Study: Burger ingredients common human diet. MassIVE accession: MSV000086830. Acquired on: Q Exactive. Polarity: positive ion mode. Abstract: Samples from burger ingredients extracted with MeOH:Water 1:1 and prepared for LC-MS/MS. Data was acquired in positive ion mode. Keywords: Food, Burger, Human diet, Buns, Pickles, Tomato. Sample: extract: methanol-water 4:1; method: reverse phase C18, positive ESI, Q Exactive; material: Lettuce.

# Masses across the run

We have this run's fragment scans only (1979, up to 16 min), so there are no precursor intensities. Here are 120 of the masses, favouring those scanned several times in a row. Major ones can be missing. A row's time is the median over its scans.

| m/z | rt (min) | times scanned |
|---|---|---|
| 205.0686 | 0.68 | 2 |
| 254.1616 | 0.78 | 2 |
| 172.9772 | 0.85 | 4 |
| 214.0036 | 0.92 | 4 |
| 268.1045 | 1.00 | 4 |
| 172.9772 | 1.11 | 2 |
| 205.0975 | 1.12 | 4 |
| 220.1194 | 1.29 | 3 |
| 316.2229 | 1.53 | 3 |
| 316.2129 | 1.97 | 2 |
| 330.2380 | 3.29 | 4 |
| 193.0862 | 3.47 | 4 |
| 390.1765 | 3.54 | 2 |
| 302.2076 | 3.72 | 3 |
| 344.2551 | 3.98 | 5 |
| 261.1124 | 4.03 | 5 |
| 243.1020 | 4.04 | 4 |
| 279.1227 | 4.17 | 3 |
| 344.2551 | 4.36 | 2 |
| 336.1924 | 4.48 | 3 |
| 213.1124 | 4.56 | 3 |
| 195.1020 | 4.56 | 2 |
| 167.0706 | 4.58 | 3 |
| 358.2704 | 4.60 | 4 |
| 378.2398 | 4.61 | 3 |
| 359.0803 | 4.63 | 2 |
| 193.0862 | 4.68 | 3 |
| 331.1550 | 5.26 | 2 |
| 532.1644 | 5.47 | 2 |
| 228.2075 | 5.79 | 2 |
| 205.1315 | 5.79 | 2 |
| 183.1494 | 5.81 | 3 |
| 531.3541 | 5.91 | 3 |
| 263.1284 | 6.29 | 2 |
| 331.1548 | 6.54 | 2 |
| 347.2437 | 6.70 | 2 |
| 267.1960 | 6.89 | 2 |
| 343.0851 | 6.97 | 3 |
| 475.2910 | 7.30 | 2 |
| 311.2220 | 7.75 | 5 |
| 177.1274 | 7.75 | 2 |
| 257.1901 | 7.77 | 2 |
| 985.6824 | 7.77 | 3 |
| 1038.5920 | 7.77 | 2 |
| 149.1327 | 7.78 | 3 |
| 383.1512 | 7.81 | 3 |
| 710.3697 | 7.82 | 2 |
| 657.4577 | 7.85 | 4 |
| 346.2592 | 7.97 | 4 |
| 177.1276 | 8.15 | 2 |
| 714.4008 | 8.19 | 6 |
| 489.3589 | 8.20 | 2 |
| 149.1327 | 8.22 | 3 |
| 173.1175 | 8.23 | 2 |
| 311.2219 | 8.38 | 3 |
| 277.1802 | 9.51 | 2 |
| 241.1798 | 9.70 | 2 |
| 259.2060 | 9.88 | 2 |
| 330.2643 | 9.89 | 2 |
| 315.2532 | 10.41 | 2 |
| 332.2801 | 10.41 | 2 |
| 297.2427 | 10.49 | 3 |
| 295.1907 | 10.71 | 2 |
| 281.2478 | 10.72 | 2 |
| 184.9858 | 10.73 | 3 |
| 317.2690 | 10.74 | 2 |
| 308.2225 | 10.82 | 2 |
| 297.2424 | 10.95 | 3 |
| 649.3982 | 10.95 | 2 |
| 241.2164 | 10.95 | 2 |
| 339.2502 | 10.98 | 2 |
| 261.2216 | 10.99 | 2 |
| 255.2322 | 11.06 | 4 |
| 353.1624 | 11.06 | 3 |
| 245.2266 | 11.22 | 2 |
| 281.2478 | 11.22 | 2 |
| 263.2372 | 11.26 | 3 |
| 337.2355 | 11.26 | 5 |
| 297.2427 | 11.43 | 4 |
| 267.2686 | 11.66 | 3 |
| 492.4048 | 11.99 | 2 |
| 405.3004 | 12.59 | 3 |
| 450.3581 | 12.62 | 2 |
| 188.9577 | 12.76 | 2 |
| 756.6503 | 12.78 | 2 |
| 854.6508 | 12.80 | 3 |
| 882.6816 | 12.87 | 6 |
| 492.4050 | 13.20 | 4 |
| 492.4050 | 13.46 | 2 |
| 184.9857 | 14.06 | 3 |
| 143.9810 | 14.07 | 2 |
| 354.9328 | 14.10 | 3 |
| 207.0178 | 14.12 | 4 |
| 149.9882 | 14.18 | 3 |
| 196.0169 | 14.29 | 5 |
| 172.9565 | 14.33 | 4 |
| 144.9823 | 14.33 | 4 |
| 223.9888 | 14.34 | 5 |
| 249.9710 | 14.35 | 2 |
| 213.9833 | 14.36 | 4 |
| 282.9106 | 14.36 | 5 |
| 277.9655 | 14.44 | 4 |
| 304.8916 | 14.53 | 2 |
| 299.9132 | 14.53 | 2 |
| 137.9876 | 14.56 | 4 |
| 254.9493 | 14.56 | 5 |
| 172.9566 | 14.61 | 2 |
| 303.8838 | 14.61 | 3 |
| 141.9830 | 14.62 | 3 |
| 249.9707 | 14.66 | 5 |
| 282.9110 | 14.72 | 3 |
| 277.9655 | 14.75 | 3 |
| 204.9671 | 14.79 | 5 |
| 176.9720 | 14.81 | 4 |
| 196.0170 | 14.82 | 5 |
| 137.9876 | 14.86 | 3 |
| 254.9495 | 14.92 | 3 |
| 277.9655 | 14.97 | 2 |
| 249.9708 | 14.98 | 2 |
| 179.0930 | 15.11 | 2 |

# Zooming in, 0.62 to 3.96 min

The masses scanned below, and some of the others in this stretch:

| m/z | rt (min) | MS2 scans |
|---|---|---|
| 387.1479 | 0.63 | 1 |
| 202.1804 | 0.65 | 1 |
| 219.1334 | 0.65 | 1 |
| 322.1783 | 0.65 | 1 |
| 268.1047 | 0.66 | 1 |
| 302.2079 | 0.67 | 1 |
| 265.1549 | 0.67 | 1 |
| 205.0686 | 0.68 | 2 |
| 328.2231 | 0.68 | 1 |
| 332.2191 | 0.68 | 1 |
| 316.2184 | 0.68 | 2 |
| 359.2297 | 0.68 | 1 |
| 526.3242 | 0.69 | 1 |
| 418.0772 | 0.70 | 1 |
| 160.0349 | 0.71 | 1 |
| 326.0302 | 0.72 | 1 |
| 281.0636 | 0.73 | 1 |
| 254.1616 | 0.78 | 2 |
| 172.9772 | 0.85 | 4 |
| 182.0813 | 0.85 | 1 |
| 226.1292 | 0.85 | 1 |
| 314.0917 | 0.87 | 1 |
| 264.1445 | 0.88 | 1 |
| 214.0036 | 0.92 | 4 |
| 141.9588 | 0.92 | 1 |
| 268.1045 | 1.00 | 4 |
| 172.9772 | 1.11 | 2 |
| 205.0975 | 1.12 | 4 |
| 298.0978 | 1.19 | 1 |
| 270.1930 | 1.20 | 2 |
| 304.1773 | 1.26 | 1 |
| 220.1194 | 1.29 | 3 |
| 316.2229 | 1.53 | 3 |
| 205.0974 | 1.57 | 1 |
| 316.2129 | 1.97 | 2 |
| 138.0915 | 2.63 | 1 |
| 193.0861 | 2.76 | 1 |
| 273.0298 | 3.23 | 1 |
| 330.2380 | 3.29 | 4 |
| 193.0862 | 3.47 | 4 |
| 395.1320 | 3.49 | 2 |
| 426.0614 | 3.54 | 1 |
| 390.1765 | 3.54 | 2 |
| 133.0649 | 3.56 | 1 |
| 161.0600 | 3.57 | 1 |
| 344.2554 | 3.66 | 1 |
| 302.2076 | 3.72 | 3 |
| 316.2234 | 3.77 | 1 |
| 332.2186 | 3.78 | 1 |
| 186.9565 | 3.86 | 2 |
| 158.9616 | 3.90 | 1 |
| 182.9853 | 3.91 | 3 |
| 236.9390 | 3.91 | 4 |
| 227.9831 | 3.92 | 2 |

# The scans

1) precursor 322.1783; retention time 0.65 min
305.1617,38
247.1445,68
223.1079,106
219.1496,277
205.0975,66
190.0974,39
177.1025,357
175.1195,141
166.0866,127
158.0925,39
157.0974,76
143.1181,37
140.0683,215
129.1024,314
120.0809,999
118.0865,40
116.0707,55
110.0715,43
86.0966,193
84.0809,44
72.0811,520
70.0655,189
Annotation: Small ions: 166.0866 C9H12NO2+, 157.0974 C7H13N2O2+, 129.1024 C6H13N2O+, 120.0809 C8H10N+, 116.0707 C5H10NO2+, 86.0966 C5H12N+, 72.0811 C4H10N+, 70.0655 C4H8N+. Often a marker: 120.0809 (phenylalanine immonium), 86.0966 (leucine or isoleucine immonium), 70.0655 (proline immonium); isomers are possible.

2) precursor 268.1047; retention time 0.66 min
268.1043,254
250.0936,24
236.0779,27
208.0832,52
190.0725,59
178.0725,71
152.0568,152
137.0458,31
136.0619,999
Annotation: [M+H]+ of C10H13N5O4; best candidate, uncertain: Adenosine, Nc1ncnc2c1ncn2C1OC(CO)C(O)C1O. Class: Purine nucleosides.
Peaks: 268.1043: precursor | 208.0832: C8H10N5O2+ (C2H4O2 lost) | 190.0725: C8H8N5O+ (C2H6O3 lost) | 178.0725: C7H8N5O+ (C3H6O3 lost) | 152.0568: C5H6N5O+ | 136.0619: C5H6N5+
Candidates for C10H13N5O4 [M+H]+, with the chance of each: Adenosine, Nc1ncnc2c1ncn2C1OC(CO)C(O)C1O 0.67 | other 0.33

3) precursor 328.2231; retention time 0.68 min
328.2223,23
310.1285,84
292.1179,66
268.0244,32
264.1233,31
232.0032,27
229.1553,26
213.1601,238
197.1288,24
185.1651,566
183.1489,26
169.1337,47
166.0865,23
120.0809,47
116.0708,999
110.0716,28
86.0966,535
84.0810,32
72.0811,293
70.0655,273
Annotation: C16H30N3O4+; most likely C16H29N3O4 as [M+H]+. No structure assigned.
Peaks: 328.2223: precursor | 213.1601: C11H21N2O2+ | 185.1651: C10H21N2O+ | 169.1337: C9H17N2O+ | 120.0809: C8H10N+ | 116.0708: C5H10NO2+ | 86.0966: C5H12N+ | 72.0811: C4H10N+ | 70.0655: C4H8N+
Candidates for C16H29N3O4 [M+H]+, with the chance of each: Ile-Val-Pro, CCC(C)C(N)C(=O)NC(C(=O)N1CCCC1C(=O)O)C(C)C 0.10 | Val-Ile-Pro, CCC(C)C(NC(=O)C(N)C(C)C)C(=O)N1CCCC1C(=O)O 0.08 | Leu-Val-Pro, CC(C)CC(N)C(=O)NC(C(=O)N1CCCC1C(=O)O)C(C)C 0.06 | Val-Leu-Pro, CC(C)CC(NC(=O)C(N)C(C)C)C(=O)N1CCCC1C(=O)O 0.04 | other 0.72

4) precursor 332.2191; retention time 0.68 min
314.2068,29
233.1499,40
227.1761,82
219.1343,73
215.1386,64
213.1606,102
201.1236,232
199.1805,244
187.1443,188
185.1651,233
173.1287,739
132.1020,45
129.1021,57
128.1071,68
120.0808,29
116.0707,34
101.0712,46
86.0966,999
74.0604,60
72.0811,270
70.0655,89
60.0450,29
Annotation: Tentatively Thr-Val-Ile, CCC(C)C(NC(=O)C(NC(=O)C(N)C(C)O)C(C)C)C(=O)O or a related isomer (C15H29N3O5, [M+H]+).
Peaks: 227.1761: C12H23N2O2+ | 219.1343: C9H19N2O4+ | 215.1386: C10H19N2O3+ | 213.1606: C11H21N2O2+ | 201.1236: C9H17N2O3+ | 199.1805: C11H23N2O+ | 187.1443: C9H19N2O2+ | 185.1651: C10H21N2O+ | 173.1287: C8H17N2O2+ | 132.1020: C6H14NO2+ | 129.1021: C6H13N2O+ | 128.1071: C7H14NO+ | 101.0712: C4H9N2O+ | 86.0966: C5H12N+ | 74.0604: C3H8NO+ | 72.0811: C4H10N+ | 70.0655: C4H8N+

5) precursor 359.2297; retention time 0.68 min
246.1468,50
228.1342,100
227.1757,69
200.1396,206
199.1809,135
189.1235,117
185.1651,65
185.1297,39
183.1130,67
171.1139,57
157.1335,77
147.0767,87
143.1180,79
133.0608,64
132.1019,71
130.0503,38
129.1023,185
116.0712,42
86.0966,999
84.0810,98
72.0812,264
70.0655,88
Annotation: Tentatively Gln-Val-Leu, CC(C)CC(NC(=O)C(NC(=O)C(N)CCC(N)=O)C(C)C)C(=O)O or a related isomer (C16H30N4O5, [M+H]+).
Peaks: 228.1342: C10H18N3O3+ | 227.1757: C12H23N2O2+ | 200.1396: C9H18N3O2+ | 199.1809: C11H23N2O+ | 189.1235: C8H17N2O3+ | 185.1651: C10H21N2O+ | 183.1130: C9H15N2O2+ | 171.1139: C8H15N2O2+ | 157.1335: C8H17N2O+ | 147.0767: C5H11N2O3+ | 143.1180: C7H15N2O+ | 133.0608: C4H9N2O3+ | 132.1019: C6H14NO2+ | 129.1023: C6H13N2O+ | 116.0712: C5H10NO2+ | 86.0966: C5H12N+ | 84.0810: C5H10N+ | 72.0812: C4H10N+ | 70.0655: C4H8N+
Candidates for C16H30N4O5 [M+H]+, with the chance of each: Gln-Val-Leu, CC(C)CC(NC(=O)C(NC(=O)C(N)CCC(N)=O)C(C)C)C(=O)O 0.17 | Gln-Val-Ile, CCC(C)C(NC(=O)C(NC(=O)C(N)CCC(N)=O)C(C)C)C(=O)O 0.10 | Gln-Leu-Val, CC(C)CC(NC(=O)C(N)CCC(N)=O)C(=O)NC(C(=O)O)C(C)C 0.05 | other 0.68

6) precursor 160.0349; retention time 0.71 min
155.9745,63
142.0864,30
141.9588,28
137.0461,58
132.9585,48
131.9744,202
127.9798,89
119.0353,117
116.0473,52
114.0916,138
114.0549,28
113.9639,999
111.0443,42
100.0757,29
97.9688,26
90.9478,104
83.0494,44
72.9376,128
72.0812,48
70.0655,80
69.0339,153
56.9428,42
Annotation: Reads as inorganic or metal-containing ion.

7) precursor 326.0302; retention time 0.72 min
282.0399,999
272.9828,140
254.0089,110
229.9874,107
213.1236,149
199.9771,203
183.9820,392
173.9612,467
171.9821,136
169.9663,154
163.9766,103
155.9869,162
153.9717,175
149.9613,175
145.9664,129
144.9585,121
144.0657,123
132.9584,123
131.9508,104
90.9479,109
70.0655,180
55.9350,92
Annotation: Reads as inorganic or metal-containing ion.

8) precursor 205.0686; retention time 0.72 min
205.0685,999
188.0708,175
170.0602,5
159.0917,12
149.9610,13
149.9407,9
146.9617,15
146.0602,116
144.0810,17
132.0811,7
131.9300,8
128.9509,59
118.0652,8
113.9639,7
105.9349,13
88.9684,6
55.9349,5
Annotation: Tentative composition C6H14NaO6+.

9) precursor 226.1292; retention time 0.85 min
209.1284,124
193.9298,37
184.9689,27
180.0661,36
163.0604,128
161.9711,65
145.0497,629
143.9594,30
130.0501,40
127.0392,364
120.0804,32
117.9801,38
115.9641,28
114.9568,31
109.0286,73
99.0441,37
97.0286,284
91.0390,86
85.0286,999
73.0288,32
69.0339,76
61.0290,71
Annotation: Tentatively Eleutheroside C, CCOC1OC(CO)C(O)C(O)C1O or a related isomer (C8H16O6, [M+NH4]+).
Peaks: 163.0604: C6H11O5+ | 145.0497: C6H9O4+ | 127.0392: C6H7O3+ | 109.0286: C6H5O2+ | 97.0286: C5H5O2+ | 91.0390: C3H7O3+ | 85.0286: C4H5O2+ | 69.0339: C4H5O+ | 61.0290: C2H5O2+

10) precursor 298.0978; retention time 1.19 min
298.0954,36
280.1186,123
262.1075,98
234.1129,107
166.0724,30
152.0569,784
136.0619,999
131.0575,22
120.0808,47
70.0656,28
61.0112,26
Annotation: Tentative composition C11H16N5O3S+. This scan alone may not settle the call.
Peaks: 298.0954: precursor | 152.0569: C5H6N5O+ | 136.0619: C5H6N5+ | 120.0808: C8H10N+
Candidates for C11H15N5O3S [M+H]+, with the chance of each: 5'-methylthioadenosine, CSCC1OC(n2cnc3c(N)ncnc32)C(O)C1O 0.07 | CSC1C(O)C(CO)OC1n1cnc2c(N)ncnc21 0.03 | other 0.90

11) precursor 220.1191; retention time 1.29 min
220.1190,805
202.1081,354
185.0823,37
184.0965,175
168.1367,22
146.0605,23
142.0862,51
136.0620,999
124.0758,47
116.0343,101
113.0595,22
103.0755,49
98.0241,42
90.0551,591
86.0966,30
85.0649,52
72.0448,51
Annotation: [M+H]+ of C9H17NO5; best candidate, uncertain: pantothenic acid, CC(C)(CO)C(O)C(=O)NCCC(=O)O.
Peaks: 220.1190: precursor | 202.1081: C9H16NO4+ (H2O lost) | 184.0965: C9H14NO3+ (2 H2O lost) | 142.0862: C7H12NO2+ (C2H6O3 lost) | 124.0758: C7H10NO+ | 116.0343: C4H6NO3+ | 103.0755: C5H11O2+ | 98.0241: C4H4NO2+ | 90.0551: C3H8NO2+ | 85.0649: C5H9O+ | 72.0448: C3H6NO+
Candidates for C9H17NO5 [M+H]+, with the chance of each: pantothenic acid, CC(C)(CO)C(O)C(=O)NCCC(=O)O 0.53 | 3-[(2,4-dihydroxy-4-methylpentanoyl)amino]propanoic acid, CC(C)(O)CC(O)C(=O)NCCC(=O)O 0.04 | other 0.43

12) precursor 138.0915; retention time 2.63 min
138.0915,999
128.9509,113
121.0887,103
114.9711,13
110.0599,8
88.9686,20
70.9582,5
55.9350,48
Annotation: Reads as inorganic or metal-containing ion.

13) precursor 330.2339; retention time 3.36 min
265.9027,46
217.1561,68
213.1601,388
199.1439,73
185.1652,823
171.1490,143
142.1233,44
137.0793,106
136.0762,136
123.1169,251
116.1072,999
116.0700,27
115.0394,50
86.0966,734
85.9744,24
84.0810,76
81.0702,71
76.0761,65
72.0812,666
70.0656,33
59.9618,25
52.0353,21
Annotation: Small ions: 171.1490 C9H19N2O+, 123.1169 C9H15+, 116.1072 C6H14NO+, 86.0966 C5H12N+, 84.0810 C5H10N+, 81.0702 C6H9+, 76.0761 C3H10NO+, 72.0812 C4H10N+. Often a marker: 86.0966 (leucine or isoleucine immonium); isomers are possible.

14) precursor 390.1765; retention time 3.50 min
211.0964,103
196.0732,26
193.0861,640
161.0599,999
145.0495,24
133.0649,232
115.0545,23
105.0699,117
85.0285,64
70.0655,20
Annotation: [M+NH4]+, C17H24O9, OCC1OC(Oc2c(OC)cc(C=CCO)cc2OC)C(O)C(O)C1O, Syringin [level 2] Isomers are not excluded.
Peaks: 211.0964: C11H15O4+ | 193.0861: C11H13O3+ | 161.0599: C10H9O2+ | 145.0495: C6H9O4+ | 133.0649: C9H9O+ | 115.0545: C9H7+ | 105.0699: C8H9+ | 85.0285: C4H5O2+

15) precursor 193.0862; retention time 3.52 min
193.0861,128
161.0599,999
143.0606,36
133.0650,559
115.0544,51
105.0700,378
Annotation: Composition C11H13O3+; not identified further. Class: Phenols.
Peaks: 193.0861: precursor | 161.0599: C10H9O2+ (CH4O lost) | 133.0650: C9H9O+ (C2H4O2 lost) | 115.0544: C9H7+ (C2H6O3 lost) | 105.0700: C8H9+ (C3H4O3 lost)

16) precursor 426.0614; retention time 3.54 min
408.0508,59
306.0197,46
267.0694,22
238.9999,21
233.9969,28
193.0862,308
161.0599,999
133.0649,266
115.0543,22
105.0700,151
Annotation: Candidate ion formulas, none certain: C16H16N3O9S+ 0.12. Small ions: 105.0700 C8H9+.

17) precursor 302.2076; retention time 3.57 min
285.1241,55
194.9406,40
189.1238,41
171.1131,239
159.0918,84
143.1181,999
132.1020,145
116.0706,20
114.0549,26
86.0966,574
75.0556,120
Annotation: C14H28N3O4+; most likely C14H27N3O4 as [M+H]+. No structure assigned.
Peaks: 189.1238: C8H17N2O3+ | 171.1131: C8H15N2O2+ | 159.0918: C10H11N2+ | 143.1181: C7H15N2O+ | 132.1020: C6H14NO2+ | 86.0966: C5H12N+ | 75.0556: C2H7N2O+
Candidates for C14H27N3O4 [M+H]+, with the chance of each: Gly-Ile-Ile, CCC(C)C(NC(=O)C(NC(=O)CN)C(C)CC)C(=O)O 0.17 | Gly-Leu-Ile, CCC(C)C(NC(=O)C(CC(C)C)NC(=O)CN)C(=O)O 0.05 | Gly-Ile-Leu, CCC(C)C(NC(=O)CN)C(=O)NC(CC(C)C)C(=O)O 0.04 | other 0.74

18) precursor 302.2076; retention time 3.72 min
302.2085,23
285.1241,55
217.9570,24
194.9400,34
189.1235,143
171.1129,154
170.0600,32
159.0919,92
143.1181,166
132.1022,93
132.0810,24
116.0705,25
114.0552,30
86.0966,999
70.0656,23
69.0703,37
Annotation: C14H28N3O4+; most likely C14H27N3O4 as [M+H]+. No structure assigned.
Peaks: 302.2085: precursor | 189.1235: C8H17N2O3+ | 171.1129: C8H15N2O2+ | 159.0919: C10H11N2+ | 143.1181: C7H15N2O+ | 132.1022: C6H14NO2+ | 86.0966: C5H12N+
Candidates for C14H27N3O4 [M+H]+, with the chance of each: CC(C)CC(N)C(=O)NCC(=O)NC(CC(C)C)C(=O)O 0.13 | Leu-Gly-Ile, CCC(C)C(NC(=O)CNC(=O)C(N)CC(C)C)C(=O)O 0.08 | Ile-Gly-Leu, CCC(C)C(N)C(=O)NCC(=O)NC(CC(C)C)C(=O)O 0.07 | Ile-Gly-Ile, CCC(C)C(N)C(=O)NCC(=O)NC(C(=O)O)C(C)CC 0.05 | other 0.67

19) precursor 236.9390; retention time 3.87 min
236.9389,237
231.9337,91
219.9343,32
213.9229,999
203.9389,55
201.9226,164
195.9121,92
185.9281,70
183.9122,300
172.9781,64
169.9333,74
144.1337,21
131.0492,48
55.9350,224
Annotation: Reads as inorganic or metal-containing ion.

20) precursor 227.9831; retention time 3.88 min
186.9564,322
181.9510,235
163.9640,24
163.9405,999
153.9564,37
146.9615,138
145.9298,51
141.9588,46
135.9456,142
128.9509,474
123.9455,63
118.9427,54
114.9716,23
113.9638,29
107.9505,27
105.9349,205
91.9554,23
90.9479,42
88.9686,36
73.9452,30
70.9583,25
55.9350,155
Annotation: Reads as inorganic or metal-containing ion.

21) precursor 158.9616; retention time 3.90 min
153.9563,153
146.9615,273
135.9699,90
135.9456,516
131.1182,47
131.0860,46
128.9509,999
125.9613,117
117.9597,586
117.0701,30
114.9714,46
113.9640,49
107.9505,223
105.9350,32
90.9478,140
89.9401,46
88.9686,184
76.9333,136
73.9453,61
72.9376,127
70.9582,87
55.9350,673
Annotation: Reads as salt cluster ion.

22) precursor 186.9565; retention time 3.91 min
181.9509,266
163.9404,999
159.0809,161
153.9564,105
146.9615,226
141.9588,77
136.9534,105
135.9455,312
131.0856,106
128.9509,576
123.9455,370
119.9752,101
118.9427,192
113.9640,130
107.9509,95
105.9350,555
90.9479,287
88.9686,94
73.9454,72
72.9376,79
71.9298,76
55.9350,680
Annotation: Reads as inorganic or metal-containing ion.

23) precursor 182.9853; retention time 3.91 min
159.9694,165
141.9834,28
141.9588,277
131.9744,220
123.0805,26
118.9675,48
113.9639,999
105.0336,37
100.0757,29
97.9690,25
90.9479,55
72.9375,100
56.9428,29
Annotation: Reads as inorganic or metal-containing ion.

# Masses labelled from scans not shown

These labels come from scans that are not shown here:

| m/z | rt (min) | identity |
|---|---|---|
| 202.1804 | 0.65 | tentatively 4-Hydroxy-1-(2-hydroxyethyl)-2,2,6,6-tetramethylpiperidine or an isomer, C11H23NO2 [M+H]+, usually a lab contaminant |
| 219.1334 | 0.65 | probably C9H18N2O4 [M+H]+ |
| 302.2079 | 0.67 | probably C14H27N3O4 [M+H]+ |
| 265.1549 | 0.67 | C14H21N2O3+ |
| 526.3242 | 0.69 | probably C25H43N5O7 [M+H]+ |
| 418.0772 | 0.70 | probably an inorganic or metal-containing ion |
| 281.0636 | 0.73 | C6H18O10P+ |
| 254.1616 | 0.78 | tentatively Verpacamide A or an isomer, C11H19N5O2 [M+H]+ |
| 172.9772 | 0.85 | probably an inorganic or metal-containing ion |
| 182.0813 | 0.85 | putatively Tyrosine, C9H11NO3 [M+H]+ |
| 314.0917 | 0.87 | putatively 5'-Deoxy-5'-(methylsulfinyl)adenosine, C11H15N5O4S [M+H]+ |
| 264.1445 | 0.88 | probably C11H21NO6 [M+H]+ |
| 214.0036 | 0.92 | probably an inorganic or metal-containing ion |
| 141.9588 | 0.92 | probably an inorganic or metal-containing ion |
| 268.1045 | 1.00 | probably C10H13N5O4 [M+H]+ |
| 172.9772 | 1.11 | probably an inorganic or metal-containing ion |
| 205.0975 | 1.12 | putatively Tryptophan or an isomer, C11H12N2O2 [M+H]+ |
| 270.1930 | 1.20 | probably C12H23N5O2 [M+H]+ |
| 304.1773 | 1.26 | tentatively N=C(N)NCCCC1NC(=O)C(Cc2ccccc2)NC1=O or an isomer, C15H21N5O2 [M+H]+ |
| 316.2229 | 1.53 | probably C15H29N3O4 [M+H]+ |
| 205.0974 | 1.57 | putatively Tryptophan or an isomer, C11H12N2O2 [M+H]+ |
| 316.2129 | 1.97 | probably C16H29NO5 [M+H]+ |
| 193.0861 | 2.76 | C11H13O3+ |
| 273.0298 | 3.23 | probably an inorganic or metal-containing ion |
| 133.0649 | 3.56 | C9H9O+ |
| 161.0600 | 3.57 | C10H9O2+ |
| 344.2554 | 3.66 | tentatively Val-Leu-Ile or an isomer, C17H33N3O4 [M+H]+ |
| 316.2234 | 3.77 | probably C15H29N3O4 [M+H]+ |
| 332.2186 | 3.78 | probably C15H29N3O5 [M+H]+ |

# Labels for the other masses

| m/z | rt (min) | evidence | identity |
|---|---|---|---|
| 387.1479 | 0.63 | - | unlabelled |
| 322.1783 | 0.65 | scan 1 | unlabelled |
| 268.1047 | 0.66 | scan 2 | tentatively Adenosine, C10H13N5O4 [M+H]+ |
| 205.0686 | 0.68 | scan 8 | tentatively C6H14NaO6+ |
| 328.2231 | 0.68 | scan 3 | probably C16H29N3O4 [M+H]+ |
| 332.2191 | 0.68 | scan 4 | tentatively Thr-Val-Ile or an isomer, C15H29N3O5 [M+H]+ |
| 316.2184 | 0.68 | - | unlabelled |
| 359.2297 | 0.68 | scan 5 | tentatively Gln-Val-Leu or an isomer, C16H30N4O5 [M+H]+ |
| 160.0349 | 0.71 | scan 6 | probably an inorganic or metal-containing ion |
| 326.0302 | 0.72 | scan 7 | probably an inorganic or metal-containing ion |
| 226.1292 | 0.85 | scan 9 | tentatively Eleutheroside C or an isomer, C8H16O6 [M+NH4]+ |
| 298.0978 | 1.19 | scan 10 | tentatively C11H16N5O3S+ |
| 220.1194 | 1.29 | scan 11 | tentatively pantothenic acid, C9H17NO5 [M+H]+ |
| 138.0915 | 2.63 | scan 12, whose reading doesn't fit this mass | unlabelled |
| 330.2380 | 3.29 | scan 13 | unlabelled |
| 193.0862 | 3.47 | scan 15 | C11H13O3+ |
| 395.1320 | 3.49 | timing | probably [M+Na]+ of the molecule that gives 390.1765 (putatively Syringin or an isomer) |
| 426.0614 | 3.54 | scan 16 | unlabelled |
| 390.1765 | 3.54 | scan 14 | putatively Syringin or an isomer, C17H24O9 [M+NH4]+ |
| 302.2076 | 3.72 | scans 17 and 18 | probably C14H27N3O4 [M+H]+ |
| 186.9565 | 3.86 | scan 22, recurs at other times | probably an inorganic or metal-containing ion (perhaps background, or a peak's tail) |
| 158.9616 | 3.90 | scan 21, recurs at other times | probably a salt cluster ion (perhaps background, or a peak's tail) |
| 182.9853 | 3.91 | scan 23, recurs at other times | probably an inorganic or metal-containing ion (perhaps background, or a peak's tail) |
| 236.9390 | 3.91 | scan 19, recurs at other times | probably an inorganic or metal-containing ion (perhaps background, or a peak's tail) |
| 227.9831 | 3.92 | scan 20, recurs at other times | probably an inorganic or metal-containing ion (perhaps background, or a peak's tail) |

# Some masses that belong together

- At 3.54 min, 2 masses probably come from one molecule, putatively Syringin or an isomer (C17H24O9): 390.1765 [M+NH4]+ and 395.1320 [M+Na]+.